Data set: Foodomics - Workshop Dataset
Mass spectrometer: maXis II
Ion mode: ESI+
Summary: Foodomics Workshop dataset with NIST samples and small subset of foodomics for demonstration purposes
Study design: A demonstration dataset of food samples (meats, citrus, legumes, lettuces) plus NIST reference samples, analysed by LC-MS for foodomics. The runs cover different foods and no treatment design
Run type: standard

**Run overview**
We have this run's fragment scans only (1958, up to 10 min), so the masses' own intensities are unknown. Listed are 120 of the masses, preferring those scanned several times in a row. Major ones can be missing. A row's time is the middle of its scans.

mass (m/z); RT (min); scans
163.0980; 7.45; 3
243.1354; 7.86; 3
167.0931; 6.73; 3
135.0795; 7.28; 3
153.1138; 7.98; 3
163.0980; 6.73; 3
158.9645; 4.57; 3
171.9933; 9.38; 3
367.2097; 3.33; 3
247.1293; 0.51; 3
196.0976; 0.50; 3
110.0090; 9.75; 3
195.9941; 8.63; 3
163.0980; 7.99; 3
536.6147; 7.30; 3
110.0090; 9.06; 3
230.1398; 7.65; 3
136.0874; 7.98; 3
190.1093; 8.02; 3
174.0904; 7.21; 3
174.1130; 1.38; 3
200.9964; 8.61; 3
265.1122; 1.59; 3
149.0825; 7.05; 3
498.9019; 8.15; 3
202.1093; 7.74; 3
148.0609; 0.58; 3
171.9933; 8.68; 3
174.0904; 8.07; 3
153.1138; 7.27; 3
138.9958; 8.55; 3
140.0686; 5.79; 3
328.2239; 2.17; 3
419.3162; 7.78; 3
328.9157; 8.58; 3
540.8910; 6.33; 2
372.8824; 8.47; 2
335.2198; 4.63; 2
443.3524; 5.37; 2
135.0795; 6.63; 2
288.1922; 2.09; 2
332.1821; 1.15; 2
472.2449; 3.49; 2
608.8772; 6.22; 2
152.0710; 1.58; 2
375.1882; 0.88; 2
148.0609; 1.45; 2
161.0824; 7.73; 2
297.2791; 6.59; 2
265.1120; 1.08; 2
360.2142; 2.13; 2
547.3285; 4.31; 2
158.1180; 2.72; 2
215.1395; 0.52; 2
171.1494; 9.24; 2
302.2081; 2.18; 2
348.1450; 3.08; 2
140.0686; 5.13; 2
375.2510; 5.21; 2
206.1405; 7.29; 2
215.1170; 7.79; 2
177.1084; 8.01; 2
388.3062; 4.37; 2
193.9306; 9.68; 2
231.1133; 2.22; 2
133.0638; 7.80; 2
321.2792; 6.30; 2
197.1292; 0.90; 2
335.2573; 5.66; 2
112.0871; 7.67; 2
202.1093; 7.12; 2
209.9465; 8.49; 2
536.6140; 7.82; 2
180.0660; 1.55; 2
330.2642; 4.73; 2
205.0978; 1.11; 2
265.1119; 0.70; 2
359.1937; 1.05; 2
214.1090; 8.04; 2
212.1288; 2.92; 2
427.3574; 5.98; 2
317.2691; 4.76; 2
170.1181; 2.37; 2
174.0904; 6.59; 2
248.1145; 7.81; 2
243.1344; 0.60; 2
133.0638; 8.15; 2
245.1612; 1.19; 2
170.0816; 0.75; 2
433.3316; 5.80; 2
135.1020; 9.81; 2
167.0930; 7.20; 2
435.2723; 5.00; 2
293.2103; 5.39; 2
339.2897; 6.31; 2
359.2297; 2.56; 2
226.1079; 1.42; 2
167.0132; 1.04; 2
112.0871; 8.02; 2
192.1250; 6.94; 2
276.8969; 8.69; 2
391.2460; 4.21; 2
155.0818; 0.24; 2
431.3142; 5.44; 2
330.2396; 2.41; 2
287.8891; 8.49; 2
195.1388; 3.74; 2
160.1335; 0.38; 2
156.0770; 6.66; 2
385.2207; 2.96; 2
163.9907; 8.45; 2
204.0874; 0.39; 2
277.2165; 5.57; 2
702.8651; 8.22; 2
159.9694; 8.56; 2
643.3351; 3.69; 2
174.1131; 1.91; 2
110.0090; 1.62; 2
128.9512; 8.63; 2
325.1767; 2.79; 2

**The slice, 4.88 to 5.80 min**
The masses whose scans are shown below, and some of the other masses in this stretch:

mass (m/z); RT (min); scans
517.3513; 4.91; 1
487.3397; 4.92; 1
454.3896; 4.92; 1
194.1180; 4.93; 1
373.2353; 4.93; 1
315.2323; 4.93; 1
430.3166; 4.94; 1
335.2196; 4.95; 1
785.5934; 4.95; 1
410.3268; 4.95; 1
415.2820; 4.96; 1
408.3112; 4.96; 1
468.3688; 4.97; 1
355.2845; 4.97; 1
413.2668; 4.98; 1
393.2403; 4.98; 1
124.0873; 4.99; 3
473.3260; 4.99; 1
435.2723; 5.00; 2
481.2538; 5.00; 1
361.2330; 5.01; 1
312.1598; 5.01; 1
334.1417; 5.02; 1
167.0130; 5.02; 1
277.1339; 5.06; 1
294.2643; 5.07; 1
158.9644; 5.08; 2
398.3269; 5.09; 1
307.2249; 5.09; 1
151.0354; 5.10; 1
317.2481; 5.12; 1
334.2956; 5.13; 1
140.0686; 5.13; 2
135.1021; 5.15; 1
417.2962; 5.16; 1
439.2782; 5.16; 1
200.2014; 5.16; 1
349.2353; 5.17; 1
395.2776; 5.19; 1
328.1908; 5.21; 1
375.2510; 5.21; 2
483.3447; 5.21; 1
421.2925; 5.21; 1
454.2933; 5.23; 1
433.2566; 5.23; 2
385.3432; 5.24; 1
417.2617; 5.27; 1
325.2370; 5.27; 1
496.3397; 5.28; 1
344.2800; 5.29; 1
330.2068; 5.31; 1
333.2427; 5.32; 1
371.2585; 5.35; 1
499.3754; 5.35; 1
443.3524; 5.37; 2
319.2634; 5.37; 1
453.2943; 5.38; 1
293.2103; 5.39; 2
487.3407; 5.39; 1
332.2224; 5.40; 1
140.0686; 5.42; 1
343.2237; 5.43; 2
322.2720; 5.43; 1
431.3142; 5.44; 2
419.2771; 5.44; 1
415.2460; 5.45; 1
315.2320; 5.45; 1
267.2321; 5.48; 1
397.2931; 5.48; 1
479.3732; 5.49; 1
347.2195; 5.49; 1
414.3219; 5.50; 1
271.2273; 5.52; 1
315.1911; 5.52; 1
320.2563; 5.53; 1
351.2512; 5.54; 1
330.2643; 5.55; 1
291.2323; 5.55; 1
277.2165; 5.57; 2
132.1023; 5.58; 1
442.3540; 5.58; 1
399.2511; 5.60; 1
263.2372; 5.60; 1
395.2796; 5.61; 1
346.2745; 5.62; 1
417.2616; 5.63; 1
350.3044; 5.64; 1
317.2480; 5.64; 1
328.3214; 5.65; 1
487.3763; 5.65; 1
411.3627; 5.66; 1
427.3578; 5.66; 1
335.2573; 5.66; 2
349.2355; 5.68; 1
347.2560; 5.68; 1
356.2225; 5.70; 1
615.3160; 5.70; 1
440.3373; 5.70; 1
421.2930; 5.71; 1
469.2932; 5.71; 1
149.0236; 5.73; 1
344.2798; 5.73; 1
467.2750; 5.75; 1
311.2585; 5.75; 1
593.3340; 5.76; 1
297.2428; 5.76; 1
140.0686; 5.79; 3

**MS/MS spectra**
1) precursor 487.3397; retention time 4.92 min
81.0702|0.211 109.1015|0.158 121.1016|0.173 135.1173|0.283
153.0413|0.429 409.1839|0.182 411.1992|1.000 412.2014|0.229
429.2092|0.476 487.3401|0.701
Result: Fragments with one fitting formula: 135.1173 C10H15+, 121.1016 C9H13+, 109.1015 C8H13+, 81.0702 C6H9+. No formula scored well. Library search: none.

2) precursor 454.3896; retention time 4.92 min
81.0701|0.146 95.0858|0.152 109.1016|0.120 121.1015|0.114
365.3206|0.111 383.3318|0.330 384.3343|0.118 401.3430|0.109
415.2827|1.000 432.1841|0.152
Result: Likely formula C27H48O4 ([M+NH4]+, ion C27H52NO4+). Much of the strong signal is not assigned to this ion.

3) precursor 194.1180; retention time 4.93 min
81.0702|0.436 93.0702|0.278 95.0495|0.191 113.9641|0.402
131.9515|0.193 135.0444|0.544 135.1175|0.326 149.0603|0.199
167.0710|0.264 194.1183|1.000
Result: Likely formula C11H15NO2 ([M+H]+, ion C11H16NO2+). Confidence 0.71.
Peaks:
81.0702: C6H9+
93.0702: C7H9+
95.0495: C6H7O+
135.0444: C8H7O2+
135.1175: C10H15+
149.0603: C9H9O2+
194.1183: C11H16NO2+ precursor

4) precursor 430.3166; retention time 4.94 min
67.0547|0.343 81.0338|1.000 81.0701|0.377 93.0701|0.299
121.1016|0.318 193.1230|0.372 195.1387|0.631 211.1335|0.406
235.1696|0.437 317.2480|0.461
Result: Ion formula probably C23H44NO6+. Confidence 0.63.
Peaks:
67.0547: C5H7+
81.0338: C5H5O+
81.0701: C6H9+
93.0701: C7H9+
121.1016: C9H13+
193.1230: C12H17O2+
195.1387: C12H19O2+
211.1335: C12H19O3+
235.1696: C15H23O2+
317.2480: C21H33O2+

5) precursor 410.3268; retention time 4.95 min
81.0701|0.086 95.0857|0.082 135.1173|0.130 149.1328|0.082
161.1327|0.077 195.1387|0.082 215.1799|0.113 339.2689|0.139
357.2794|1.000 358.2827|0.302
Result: Deoxycholic acid, C24H40O4, [M+NH4]+, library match (level 2). SMILES C1CC2CC(O)CCC2(C)C2CC(O)C3(C)C(C(C)CCC(=O)O)CCC3C12 Could also be ChenoDeoxyCholic acid (CC(CCC(=O)O)C1CCC2C3C(O)CC4CC(O)CCC4(C)C3CCC12C).
Peaks:
81.0701: C6H9+
95.0857: C7H11+
135.1173: C10H15+
149.1328: C11H17+
161.1327: C12H17+
195.1387: C12H19O2+
215.1799: C16H23+
339.2689: C24H35O+
357.2794: C24H37O2+

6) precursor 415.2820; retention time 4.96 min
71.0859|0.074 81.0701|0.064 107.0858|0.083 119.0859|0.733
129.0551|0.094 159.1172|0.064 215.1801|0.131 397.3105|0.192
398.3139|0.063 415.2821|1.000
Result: Comes out with scan 5, and together they fit one molecule, C24H40O4, as [M+NH4]+ there and [M+Na]+ here. The ion is then C24H40NaO4+.
Possible structures for C24H40O4 [M+Na]+ (probability):
Deoxycholic acid, CC(CCC(=O)O)C1CCC2C3CCC4CC(O)CCC4(C)C3CC(O)C12C (0.10)
ChenoDeoxyCholic acid, CC(CCC(=O)O)C1CCC2C3C(O)CC4CC(O)CCC4(C)C3CCC12C (0.10)
Hyodeoxycholic acid, CC(CCC(=O)O)C1CCC2C3CC(O)C4CC(O)CCC4(C)C3CCC12C (0.05)
CC(CCC(=O)O)C1CCC2C3CCC4CC(O)CCC4(C)C3C(O)CC12C (0.04)
Isodeoxycholic acid, CC(CCC(=O)O)C1CCC2C3C(O)CC4CCCCC4(C)C3CC(O)C12C (0.03)
not listed (0.68)
Peaks:
71.0859: C5H11+
81.0701: C6H9+
107.0858: C8H11+
119.0859: C9H11+
129.0551: C6H9O3+
159.1172: C12H15+
215.1801: C16H23+
415.2821: C24H40NaO4+ precursor

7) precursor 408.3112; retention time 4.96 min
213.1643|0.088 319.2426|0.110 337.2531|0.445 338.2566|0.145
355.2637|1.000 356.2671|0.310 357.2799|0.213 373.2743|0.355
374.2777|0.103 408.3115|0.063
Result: [M+NH4]+ of C24H38O4; a weak lead is 7alpha-hydroxy-3-oxo-5beta-cholan-24-oate, CC(CCC(=O)O)C1CCC2C3C(O)CC4CC(=O)CCC4(C)C3CCC12C or something close to it. Confidence 0.69.
Possible structures for C24H38O4 [M+NH4]+ (probability):
7alpha-hydroxy-3-oxo-5beta-cholan-24-oate, CC(CCC(=O)O)C1CCC2C3C(O)CC4CC(=O)CCC4(C)C3CCC12C (0.42)
12alpha-hydroxy-3-oxo-5beta-cholan-24-oate, CC(CCC(=O)O)C1CCC2C3CCC4CC(=O)CCC4(C)C3CC(O)C12C (0.24)
3beta-Hydroxy-11-oxo-5beta-cholan-24-oic Acid, CC(CCC(=O)O)C1CCC2C3CCC4CC(O)CCC4(C)C3C(=O)CC12C (0.06)
CC(CCC(=O)O)C1CCC2C3CC(=O)C4CC(O)CCC4(C)C3CCC12C (0.05)
not listed (0.23)
Peaks:
213.1643: C16H21+
319.2426: C24H31+
337.2531: C24H33O+
355.2637: C24H35O2+
373.2743: C24H37O3+
408.3115: C24H42NO4+ precursor

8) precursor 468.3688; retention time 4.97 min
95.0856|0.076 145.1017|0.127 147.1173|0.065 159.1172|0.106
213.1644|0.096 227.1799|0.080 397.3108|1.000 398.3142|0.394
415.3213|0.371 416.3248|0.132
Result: C27H46O5, seen as [M+NH4]+. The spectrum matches trihydroxycholestanoic acid, CC(CCCC(C)C1CCC2C3C(O)CC4CC(O)CCC4(C)C3CC(O)C12C)C(=O)O (MSI level 2).
Peaks:
95.0856: C7H11+
145.1017: C11H13+
147.1173: C11H15+
159.1172: C12H15+
213.1644: C16H21+
227.1799: C17H23+
397.3108: C27H41O2+
415.3213: C27H43O3+

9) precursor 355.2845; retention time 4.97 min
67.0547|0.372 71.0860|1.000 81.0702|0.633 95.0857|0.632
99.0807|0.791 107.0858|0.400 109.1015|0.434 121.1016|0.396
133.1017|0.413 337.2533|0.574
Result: Tentatively the lipid MG 18:2 (C21H38O4, [M+H]+). Confidence 0.56.
Peaks:
67.0547: C5H7+
71.0860: C5H11+
81.0702: C6H9+
95.0857: C7H11+
99.0807: C6H11O+
107.0858: C8H11+
109.1015: C8H13+
121.1016: C9H13+
133.1017: C10H13+

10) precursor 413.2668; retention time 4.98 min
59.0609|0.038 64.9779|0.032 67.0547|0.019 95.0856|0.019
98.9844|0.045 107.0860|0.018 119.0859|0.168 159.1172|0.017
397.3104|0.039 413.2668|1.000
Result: Appears at about the same time as scan 7, and together they fit one molecule, C24H38O4, as [M+NH4]+ there and [M+Na]+ here. [M+Na]+ of C24H38O4; a weak lead is 7alpha-hydroxy-3-oxo-5beta-cholan-24-oate, CC(CCC(=O)O)C1CCC2C3C(O)CC4CC(=O)CCC4(C)C3CCC12C or something close to it. Confidence 0.58.
Possible structures for C24H38O4 [M+Na]+ (probability):
7alpha-hydroxy-3-oxo-5beta-cholan-24-oate, CC(CCC(=O)O)C1CCC2C3C(O)CC4CC(=O)CCC4(C)C3CCC12C (0.40)
12alpha-hydroxy-3-oxo-5beta-cholan-24-oate, CC(CCC(=O)O)C1CCC2C3CCC4CC(=O)CCC4(C)C3CC(O)C12C (0.07)
CC(CCC(=O)O)C1CCC2C3CC(=O)C4CC(O)CCC4(C)C3CCC12C (0.06)
not listed (0.47)
Peaks:
67.0547: C5H7+
95.0856: C7H11+
107.0860: C8H11+
119.0859: C9H11+
159.1172: C12H15+
413.2668: C24H38NaO4+ precursor

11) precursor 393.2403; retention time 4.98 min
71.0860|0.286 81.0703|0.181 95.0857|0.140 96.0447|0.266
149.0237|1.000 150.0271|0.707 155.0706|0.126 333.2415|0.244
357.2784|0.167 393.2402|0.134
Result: Comes out with scan 9, and together they fit one molecule, C21H38O4, as [M+H]+ there and [M+K]+ here. The ion is then C21H38KO4+.

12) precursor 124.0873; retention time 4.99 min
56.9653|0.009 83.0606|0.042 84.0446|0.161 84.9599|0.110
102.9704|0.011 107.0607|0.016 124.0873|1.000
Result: Ion formula probably C6H10N3+.

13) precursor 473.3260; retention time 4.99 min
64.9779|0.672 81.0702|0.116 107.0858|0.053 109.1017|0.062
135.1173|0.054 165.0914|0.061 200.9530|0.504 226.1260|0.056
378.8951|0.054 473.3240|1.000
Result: Comes out with scan 8, and together they fit one molecule, C27H46O5, as [M+NH4]+ there and [M+Na]+ here. The ion is then C27H46NaO5+.

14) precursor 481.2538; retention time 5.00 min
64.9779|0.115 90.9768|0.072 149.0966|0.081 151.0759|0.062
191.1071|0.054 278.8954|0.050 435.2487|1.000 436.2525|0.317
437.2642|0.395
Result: Precursor loses CO2 to 437.2642, CH2O2 to 435.2487. Fragments with one fitting formula: 151.0759 C9H11O2+, 149.0966 C10H13O+. No formula scored well. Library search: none.

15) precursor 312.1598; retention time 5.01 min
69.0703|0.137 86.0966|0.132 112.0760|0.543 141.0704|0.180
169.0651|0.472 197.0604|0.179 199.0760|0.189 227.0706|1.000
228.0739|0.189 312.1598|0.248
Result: [M+H]+ of C19H21NO3, probably Piperettine, O=C(C=CC=CC=Cc1ccc2c(c1)OCO2)N1CCCCC1. Confidence 0.72. Class: Benzodioxoles.
Possible structures for C19H21NO3 [M+H]+ (probability):
Piperettine, O=C(C=CC=CC=Cc1ccc2c(c1)OCO2)N1CCCCC1 (0.72)
not listed (0.28)
Peaks:
69.0703: C5H9+
86.0966: C5H12N+ (*N1CCCCC1)
112.0760: C6H10NO+ (*C(=O)N1CCCCC1)
141.0704: C11H9+
169.0651: C12H9O+
197.0604: C13H9O2+
199.0760: C13H11O2+ (*C=CC=CC=Cc1ccc2c(c1)OCO2)
227.0706: C14H11O3+ (*C(=O)C=CC=CC=Cc1ccc2c(c1)OCO2)
312.1598: C19H22NO3+ precursor

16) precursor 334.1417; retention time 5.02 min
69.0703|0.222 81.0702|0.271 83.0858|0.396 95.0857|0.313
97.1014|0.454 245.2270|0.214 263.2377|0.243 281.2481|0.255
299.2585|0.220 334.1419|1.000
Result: Elutes with scan 15, and the two masses fit one molecule, C19H21NO3, as [M+H]+ there and [M+Na]+ here. Tentatively Piperettine, O=C(C=CC=CC=Cc1ccc2c(c1)OCO2)N1CCCCC1 (C19H21NO3, [M+Na]+). This ion alone may not settle the call. Confidence 0.67.
Peaks:
69.0703: C5H9+
81.0702: C6H9+
83.0858: C6H11+
95.0857: C7H11+
97.1014: C7H13+
334.1419: C19H21NNaO3+ precursor

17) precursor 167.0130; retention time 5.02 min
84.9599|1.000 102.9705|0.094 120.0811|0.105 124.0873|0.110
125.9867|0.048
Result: Reads as calcium adduct ion (CaC5H7N2O2+). Confidence 0.86.

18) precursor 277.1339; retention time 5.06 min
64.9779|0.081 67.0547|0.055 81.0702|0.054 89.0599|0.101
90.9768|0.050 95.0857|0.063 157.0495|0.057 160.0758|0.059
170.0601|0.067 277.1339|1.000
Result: Fragments with one fitting formula: 95.0857 C7H11+, 81.0702 C6H9+, 67.0547 C5H7+. No formula scored well. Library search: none.

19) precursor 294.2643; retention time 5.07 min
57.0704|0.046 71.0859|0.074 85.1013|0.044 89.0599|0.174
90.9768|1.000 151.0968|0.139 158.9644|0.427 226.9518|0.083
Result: Likely formula C15H32O4 ([M+NH4]+, ion C15H36NO4+). Much of the strong signal is not assigned to this ion.

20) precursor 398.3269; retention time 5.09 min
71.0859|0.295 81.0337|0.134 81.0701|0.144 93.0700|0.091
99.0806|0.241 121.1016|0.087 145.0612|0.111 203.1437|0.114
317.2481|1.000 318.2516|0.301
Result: Likely formula C23H40O4 ([M+NH4]+, ion C23H44NO4+). Confidence 0.85.
Peaks:
71.0859: C5H11+
81.0337: C5H5O+
81.0701: C6H9+
93.0700: C7H9+
99.0806: C6H11O+
121.1016: C9H13+
203.1437: C14H19O+
317.2481: C21H33O2+

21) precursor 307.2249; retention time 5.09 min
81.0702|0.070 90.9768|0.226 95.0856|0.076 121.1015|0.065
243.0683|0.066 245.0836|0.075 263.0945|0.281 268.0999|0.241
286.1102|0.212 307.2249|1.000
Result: Fragments with one fitting formula: 95.0856 C7H11+, 81.0702 C6H9+. No formula scored well. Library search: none.

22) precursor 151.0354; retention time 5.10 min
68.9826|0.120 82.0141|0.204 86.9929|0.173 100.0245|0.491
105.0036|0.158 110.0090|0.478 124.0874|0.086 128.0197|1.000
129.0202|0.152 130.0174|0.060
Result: Reads as magnesium adduct ion (MgC5H7N2O2+). Confidence 0.79.

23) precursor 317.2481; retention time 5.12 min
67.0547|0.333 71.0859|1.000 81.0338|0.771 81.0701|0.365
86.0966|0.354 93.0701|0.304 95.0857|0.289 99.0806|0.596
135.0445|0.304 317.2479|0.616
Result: Fragments with one fitting formula: 99.0806 C6H11O+, 95.0857 C7H11+, 93.0701 C7H9+, 86.0966 C5H12N+, 81.0701 C6H9+, 81.0338 C5H5O+, 71.0859 C5H11+, 67.0547 C5H7+. Possible markers: 86.0966 (leucine or isoleucine immonium). No formula scored well. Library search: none.

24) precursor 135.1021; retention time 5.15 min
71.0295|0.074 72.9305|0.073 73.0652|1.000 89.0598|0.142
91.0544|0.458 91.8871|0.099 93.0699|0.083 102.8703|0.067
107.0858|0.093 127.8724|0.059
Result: [M+H]+ of C6H14O3; a weak lead is 2-(2-Ethoxyethoxy)ethanol, CCOCCOCCO or something close to it. Confidence 0.52. Class: Organooxygen compounds.
Possible structures for C6H14O3 [M+H]+ (probability):
2-(2-Ethoxyethoxy)ethanol, CCOCCOCCO (0.48)
not listed (0.52)
Peaks:
73.0652: C4H9O+
89.0598: C4H9O2+

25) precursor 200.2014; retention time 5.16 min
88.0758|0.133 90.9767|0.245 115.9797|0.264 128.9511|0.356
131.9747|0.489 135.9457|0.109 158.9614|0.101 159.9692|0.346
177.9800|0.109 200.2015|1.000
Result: Reads as inorganic or metal-containing ion. Confidence 0.80.

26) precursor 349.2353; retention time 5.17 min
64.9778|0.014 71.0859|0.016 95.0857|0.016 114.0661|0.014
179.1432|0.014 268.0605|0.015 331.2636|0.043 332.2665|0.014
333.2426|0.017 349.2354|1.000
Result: Ion formula probably C19H34NaO4+. This ion alone may not settle the call.

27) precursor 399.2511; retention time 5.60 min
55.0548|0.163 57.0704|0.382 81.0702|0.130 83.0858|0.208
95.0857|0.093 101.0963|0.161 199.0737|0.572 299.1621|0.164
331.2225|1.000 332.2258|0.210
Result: Ion formula probably C18H40O7P+. Confidence 0.88.
Peaks:
55.0548: C4H7+
57.0704: C4H9+
81.0702: C6H9+
83.0858: C6H11+
95.0857: C7H11+
101.0963: C6H13O+
199.0737: C6H16O5P+
299.1621: C12H28O6P+

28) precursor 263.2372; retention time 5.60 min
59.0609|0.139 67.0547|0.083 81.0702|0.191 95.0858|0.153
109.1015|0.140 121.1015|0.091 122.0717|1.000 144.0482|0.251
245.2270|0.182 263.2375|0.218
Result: The ion is C18H31O+.

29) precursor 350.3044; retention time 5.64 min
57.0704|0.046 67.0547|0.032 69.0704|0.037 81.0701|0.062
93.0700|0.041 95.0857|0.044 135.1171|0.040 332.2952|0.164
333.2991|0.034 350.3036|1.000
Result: Precursor loses H2O to 332.2952. Fragments with one fitting formula: 135.1171 C10H15+, 95.0857 C7H11+, 93.0700 C7H9+, 81.0701 C6H9+, 69.0704 C5H9+, 67.0547 C5H7+, 57.0704 C4H9+. No formula scored well. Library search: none. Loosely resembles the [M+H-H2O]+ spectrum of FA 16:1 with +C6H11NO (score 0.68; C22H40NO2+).

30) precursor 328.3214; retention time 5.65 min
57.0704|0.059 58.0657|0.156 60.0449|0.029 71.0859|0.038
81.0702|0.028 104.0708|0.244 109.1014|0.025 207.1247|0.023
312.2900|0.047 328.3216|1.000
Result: Likely formula C20H41NO2 ([M+H]+, ion C20H42NO2+). Confidence 0.70.
Possible structures for C20H41NO2 [M+H]+ (probability):
carboxymethyl-hexadecyl-dimethylazanium, CCCCCCCCCCCCCCCC[N+](C)(C)CC(=O)[O-] (0.11)
not listed (0.89)
Peaks:
57.0704: C4H9+
58.0657: C3H8N+
60.0449: C2H6NO+
71.0859: C5H11+
81.0702: C6H9+
104.0708: C4H10NO2+
109.1014: C8H13+
312.2900: C19H38NO2+
328.3216: C20H42NO2+ precursor

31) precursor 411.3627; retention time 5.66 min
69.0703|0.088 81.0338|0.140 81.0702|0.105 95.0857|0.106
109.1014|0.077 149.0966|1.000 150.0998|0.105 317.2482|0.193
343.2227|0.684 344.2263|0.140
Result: Fragments with one fitting formula: 149.0966 C10H13O+, 109.1014 C8H13+, 95.0857 C7H11+, 81.0702 C6H9+, 81.0338 C5H5O+, 69.0703 C5H9+. No formula scored well. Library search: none.

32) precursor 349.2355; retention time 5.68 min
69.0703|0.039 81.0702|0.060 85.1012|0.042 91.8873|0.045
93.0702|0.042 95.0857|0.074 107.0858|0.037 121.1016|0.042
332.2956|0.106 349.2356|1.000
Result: The ion is C19H34NaO4+. This ion alone may not settle the call. Confidence 0.98.
Peaks:
69.0703: C5H9+
81.0702: C6H9+
85.1012: C6H13+
93.0702: C7H9+
95.0857: C7H11+
107.0858: C8H11+
121.1016: C9H13+
349.2356: C19H34NaO4+ precursor

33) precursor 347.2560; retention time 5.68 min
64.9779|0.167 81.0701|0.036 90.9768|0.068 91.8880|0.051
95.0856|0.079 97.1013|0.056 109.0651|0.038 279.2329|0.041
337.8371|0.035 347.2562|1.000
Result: Fragments with one fitting formula: 109.0651 C7H9O+, 97.1013 C7H13+, 95.0856 C7H11+, 81.0701 C6H9+. No formula scored well. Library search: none.

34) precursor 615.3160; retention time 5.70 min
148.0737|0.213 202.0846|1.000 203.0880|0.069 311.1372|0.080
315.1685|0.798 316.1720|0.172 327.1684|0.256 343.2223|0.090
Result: Likely formula C33H44N4O6 ([M+Na]+, ion C33H44N4NaO6+). Confidence 0.97.
Possible structures for C33H44N4O6 [M+Na]+ (probability):
C=CC1=C(C)C(Cc2[nH]c(CC3=C(CCC(=O)O)C(C)C(=CC4NC(=O)C(C)C4CC)N3)c(CCC(=O)O)c2C)NC1=O (0.14)
not listed (0.86)
Peaks:
148.0737: C7H11NNaO+
202.0846: C10H13NNaO2+
311.1372: C16H20N2NaO3+
315.1685: C16H24N2NaO3+
343.2223: C15H32N2NaO5+

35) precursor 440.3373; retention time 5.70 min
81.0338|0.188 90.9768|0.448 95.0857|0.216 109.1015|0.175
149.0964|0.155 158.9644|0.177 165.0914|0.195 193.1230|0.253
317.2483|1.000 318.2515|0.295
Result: Fragments with one fitting formula: 149.0964 C10H13O+, 109.1015 C8H13+, 95.0857 C7H11+, 81.0338 C5H5O+. No formula scored well. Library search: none.

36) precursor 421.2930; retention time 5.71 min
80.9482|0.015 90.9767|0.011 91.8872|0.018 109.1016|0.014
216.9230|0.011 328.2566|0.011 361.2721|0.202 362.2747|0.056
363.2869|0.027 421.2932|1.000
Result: Precursor loses C2H4O2 to 361.2721. Fragments with one fitting formula: 109.1016 C8H13+. No formula scored well. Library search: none.

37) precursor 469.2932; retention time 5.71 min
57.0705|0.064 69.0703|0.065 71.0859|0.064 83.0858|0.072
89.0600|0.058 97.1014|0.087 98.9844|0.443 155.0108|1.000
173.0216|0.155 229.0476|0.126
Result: [M+H]+ of LPG O-16:1, C22H45O8P. Confidence 0.92.
Peaks:
57.0705: C4H9+
69.0703: C5H9+
71.0859: C5H11+
83.0858: C6H11+
89.0600: C4H9O2+
97.1014: C7H13+
98.9844: H4O4P+
155.0108: C3H8O5P+
173.0216: C3H10O6P+
229.0476: C6H14O7P+

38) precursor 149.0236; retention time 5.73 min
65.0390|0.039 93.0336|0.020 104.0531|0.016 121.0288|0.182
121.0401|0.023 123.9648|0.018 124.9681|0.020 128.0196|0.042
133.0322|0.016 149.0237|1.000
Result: The ion is C8H5O3+. Confidence 1.00.
Peaks:
65.0390: C5H5+
93.0336: C6H5O+
121.0288: C7H5O2+
149.0237: C8H5O3+ precursor

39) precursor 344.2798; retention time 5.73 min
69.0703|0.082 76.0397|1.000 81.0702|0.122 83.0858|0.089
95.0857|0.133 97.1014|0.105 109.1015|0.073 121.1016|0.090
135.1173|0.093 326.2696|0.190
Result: The ion is C19H38NO4+. Confidence 1.00.
Peaks:
69.0703: C5H9+
76.0397: C2H6NO2+
81.0702: C6H9+
83.0858: C6H11+
95.0857: C7H11+
97.1014: C7H13+
109.1015: C8H13+
121.1016: C9H13+
135.1173: C10H15+
326.2696: C19H36NO3+

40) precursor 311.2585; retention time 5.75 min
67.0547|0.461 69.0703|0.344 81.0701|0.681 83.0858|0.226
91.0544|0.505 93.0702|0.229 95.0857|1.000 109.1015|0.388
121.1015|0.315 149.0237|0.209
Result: The ion is C19H35O3+. Confidence 1.00. Class: Fatty Acyls.
Peaks:
67.0547: C5H7+
69.0703: C5H9+
81.0701: C6H9+
83.0858: C6H11+
91.0544: C7H7+
93.0702: C7H9+
95.0857: C7H11+
109.1015: C8H13+
121.1015: C9H13+

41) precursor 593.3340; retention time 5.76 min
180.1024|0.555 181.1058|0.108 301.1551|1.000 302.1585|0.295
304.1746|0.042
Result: Comes out with scan 34, and the two masses fit one molecule, C33H44N4O6, as [M+Na]+ there and [M+H]+ here. That would make the ion C33H45N4O6+.
Peaks:
180.1024: C10H14NO2+
301.1551: C17H21N2O3+

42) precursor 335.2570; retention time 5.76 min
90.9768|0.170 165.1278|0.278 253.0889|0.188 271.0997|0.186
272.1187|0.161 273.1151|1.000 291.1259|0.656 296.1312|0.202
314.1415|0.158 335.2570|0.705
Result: Fragments with one fitting formula: 165.1278 C11H17O+. No formula scored well. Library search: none.

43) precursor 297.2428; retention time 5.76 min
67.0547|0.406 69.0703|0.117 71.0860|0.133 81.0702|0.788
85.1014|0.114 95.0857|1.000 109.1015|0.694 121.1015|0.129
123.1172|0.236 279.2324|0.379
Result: The ion is C18H33O3+. Confidence 1.00.
Peaks:
67.0547: C5H7+
69.0703: C5H9+
71.0860: C5H11+
81.0702: C6H9+
85.1014: C6H13+
95.0857: C7H11+
109.1015: C8H13+
121.1015: C9H13+
123.1172: C9H15+
279.2324: C18H31O2+

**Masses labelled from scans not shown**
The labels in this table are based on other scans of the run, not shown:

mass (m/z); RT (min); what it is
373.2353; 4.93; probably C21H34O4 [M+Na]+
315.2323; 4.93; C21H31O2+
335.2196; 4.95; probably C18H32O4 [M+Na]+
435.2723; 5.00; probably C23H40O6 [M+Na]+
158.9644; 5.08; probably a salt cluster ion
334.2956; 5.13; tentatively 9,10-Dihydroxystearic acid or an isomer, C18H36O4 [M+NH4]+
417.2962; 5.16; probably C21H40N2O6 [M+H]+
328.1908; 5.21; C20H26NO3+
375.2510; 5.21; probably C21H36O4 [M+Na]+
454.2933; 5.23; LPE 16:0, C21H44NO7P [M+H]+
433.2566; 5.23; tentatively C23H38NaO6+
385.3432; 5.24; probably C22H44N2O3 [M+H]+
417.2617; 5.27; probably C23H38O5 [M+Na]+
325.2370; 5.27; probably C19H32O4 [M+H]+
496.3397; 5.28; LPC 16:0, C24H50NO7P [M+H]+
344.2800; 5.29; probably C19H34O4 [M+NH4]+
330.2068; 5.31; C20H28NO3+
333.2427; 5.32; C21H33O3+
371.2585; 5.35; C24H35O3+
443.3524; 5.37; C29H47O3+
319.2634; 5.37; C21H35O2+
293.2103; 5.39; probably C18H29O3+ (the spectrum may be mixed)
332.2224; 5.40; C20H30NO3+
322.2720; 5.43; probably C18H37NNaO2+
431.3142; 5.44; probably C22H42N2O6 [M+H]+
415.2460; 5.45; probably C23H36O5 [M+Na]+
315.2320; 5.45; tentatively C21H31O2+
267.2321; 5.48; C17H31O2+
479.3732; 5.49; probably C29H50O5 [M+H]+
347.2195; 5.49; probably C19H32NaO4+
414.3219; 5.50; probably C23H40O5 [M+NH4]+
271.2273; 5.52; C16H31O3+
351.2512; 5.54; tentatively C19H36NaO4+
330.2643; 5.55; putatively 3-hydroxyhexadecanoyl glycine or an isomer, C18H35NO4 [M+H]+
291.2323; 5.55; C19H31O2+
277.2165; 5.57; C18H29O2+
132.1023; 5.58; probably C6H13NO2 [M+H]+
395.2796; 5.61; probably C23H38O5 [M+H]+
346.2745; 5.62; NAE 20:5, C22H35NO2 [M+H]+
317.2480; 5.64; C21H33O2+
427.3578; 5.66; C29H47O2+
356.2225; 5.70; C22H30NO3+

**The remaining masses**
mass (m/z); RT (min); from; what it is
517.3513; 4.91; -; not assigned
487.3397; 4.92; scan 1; not assigned
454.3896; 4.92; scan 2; probably C27H48O4 [M+NH4]+ (the spectrum may be mixed)
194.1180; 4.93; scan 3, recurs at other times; probably C11H15NO2 [M+H]+ (perhaps background, or a peak's tail)
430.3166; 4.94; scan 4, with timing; probably [M+NH4]+ of the molecule that gives 435.2723 (C23H40O6)
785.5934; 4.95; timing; probably [2M+H]+ of the molecule that gives 410.3268 (putatively Deoxycholic acid or an isomer)
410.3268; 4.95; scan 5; putatively Deoxycholic acid or an isomer, C24H40O4 [M+NH4]+
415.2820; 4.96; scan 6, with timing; probably [M+Na]+ of the molecule that gives 410.3268 (putatively Deoxycholic acid or an isomer)
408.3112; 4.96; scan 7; tentatively 7alpha-hydroxy-3-oxo-5beta-cholan-24-oate or an isomer, C24H38O4 [M+NH4]+
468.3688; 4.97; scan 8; putatively trihydroxycholestanoic acid, C27H46O5 [M+NH4]+
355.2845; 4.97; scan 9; tentatively MG 18:2, C21H38O4 [M+H]+
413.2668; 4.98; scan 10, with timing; probably [M+Na]+ of the molecule that gives 408.3112 (tentatively 7alpha-hydroxy-3-oxo-5beta-cholan-24-oate or an isomer)
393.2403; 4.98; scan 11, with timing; probably [M+K]+ of the molecule that gives 355.2845 (tentatively MG 18:2)
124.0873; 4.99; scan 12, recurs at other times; tentatively C6H10N3+ (perhaps background, or a peak's tail)
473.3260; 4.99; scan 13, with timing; probably [M+Na]+ of the molecule that gives 468.3688 (putatively trihydroxycholestanoic acid)
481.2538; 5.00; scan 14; not assigned
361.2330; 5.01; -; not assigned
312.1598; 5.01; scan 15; likely Piperettine, C19H21NO3 [M+H]+
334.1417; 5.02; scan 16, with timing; probably [M+Na]+ of the molecule that gives 312.1598 (likely Piperettine)
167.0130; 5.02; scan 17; probably a calcium adduct ion
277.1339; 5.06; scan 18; not assigned
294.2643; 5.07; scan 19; probably C15H32O4 [M+NH4]+ (the spectrum may be mixed)
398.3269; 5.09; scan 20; probably C23H40O4 [M+NH4]+
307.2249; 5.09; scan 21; not assigned
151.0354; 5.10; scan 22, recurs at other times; probably a magnesium adduct ion (perhaps background, or a peak's tail)
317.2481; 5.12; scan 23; not assigned
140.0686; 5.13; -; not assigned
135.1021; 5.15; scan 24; tentatively 2-(2-Ethoxyethoxy)ethanol or an isomer, C6H14O3 [M+H]+, usually a lab contaminant
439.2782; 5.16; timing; probably [M+Na]+ of the molecule that gives 417.2962 (C21H40N2O6)
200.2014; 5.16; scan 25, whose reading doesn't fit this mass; not assigned
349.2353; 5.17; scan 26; tentatively C19H34NaO4+
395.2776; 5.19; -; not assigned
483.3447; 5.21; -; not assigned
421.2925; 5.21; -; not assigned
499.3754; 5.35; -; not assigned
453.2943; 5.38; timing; probably [M+Na]+ of the molecule that gives 431.3142 (C22H42N2O6)
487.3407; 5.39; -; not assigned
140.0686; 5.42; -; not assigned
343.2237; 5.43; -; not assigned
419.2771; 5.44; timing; probably [M+Na]+ of the molecule that gives 414.3219 (C23H40O5)
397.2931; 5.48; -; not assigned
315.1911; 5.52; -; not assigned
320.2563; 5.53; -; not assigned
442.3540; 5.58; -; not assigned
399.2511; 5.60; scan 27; tentatively C18H40O7P+
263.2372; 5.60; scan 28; probably C18H31O+
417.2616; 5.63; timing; probably [M+Na]+ of the molecule that gives 395.2796 (C23H38O5)
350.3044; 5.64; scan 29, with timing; probably [M+Na]+ of the molecule that gives 328.3214 (C20H41NO2)
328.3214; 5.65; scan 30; probably C20H41NO2 [M+H]+
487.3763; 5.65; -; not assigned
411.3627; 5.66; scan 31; not assigned
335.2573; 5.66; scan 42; not assigned
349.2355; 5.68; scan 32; probably C19H34NaO4+
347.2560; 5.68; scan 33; not assigned
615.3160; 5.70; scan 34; probably C33H44N4O6 [M+Na]+
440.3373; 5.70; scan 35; not assigned
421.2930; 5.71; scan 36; not assigned
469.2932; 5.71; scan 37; LPG O-16:1, C22H45O8P [M+H]+
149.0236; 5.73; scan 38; C8H5O3+
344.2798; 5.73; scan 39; C19H38NO4+
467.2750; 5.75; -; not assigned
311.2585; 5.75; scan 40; C19H35O3+
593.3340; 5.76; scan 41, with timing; probably [M+H]+ of the molecule that gives 615.3160 (C33H44N4O6)
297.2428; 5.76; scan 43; C18H33O3+
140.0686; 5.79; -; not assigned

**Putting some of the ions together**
- At 4.95 min, 3 masses probably come from one molecule, putatively Deoxycholic acid or an isomer (C24H40O4): 410.3268 [M+NH4]+, 415.2820 [M+Na]+ and 785.5934 [2M+H]+.
- At 4.96 min, 2 masses probably come from one molecule, tentatively 7alpha-hydroxy-3-oxo-5beta-cholan-24-oate or an isomer (C24H38O4): 408.3112 [M+NH4]+ and 413.2668 [M+Na]+.
- At 4.97 min, 2 masses probably come from one molecule, putatively trihydroxycholestanoic acid (C27H46O5): 468.3688 [M+NH4]+ and 473.3260 [M+Na]+.
- At 4.97 min, 2 masses probably come from one molecule, tentatively MG 18:2 (C21H38O4): 355.2845 [M+H]+ and 393.2403 [M+K]+.
- At 5.00 min, 2 masses probably come from one molecule, C23H40O6: 435.2723 [M+Na]+ and 430.3166 [M+NH4]+.
- At 5.01 min, 2 masses probably come from one molecule, likely Piperettine (C19H21NO3): 312.1598 [M+H]+ and 334.1417 [M+Na]+.
- At 5.16 min, 2 masses probably come from one molecule, C21H40N2O6: 417.2962 [M+H]+ and 439.2782 [M+Na]+.
- At 5.44 min, 2 masses probably come from one molecule, C22H42N2O6: 431.3142 [M+H]+ and 453.2943 [M+Na]+.
- At 5.50 min, 2 masses probably come from one molecule, C23H40O5: 414.3219 [M+NH4]+ and 419.2771 [M+Na]+.
- At 5.61 min, 2 masses probably come from one molecule, C23H38O5: 395.2796 [M+H]+ and 417.2616 [M+Na]+.
- At 5.65 min, 2 masses probably come from one molecule, C20H41NO2: 328.3214 [M+H]+ and 350.3044 [M+Na]+.
- At 5.70 min, 2 masses probably come from one molecule, C33H44N4O6: 615.3160 [M+Na]+ and 593.3340 [M+H]+.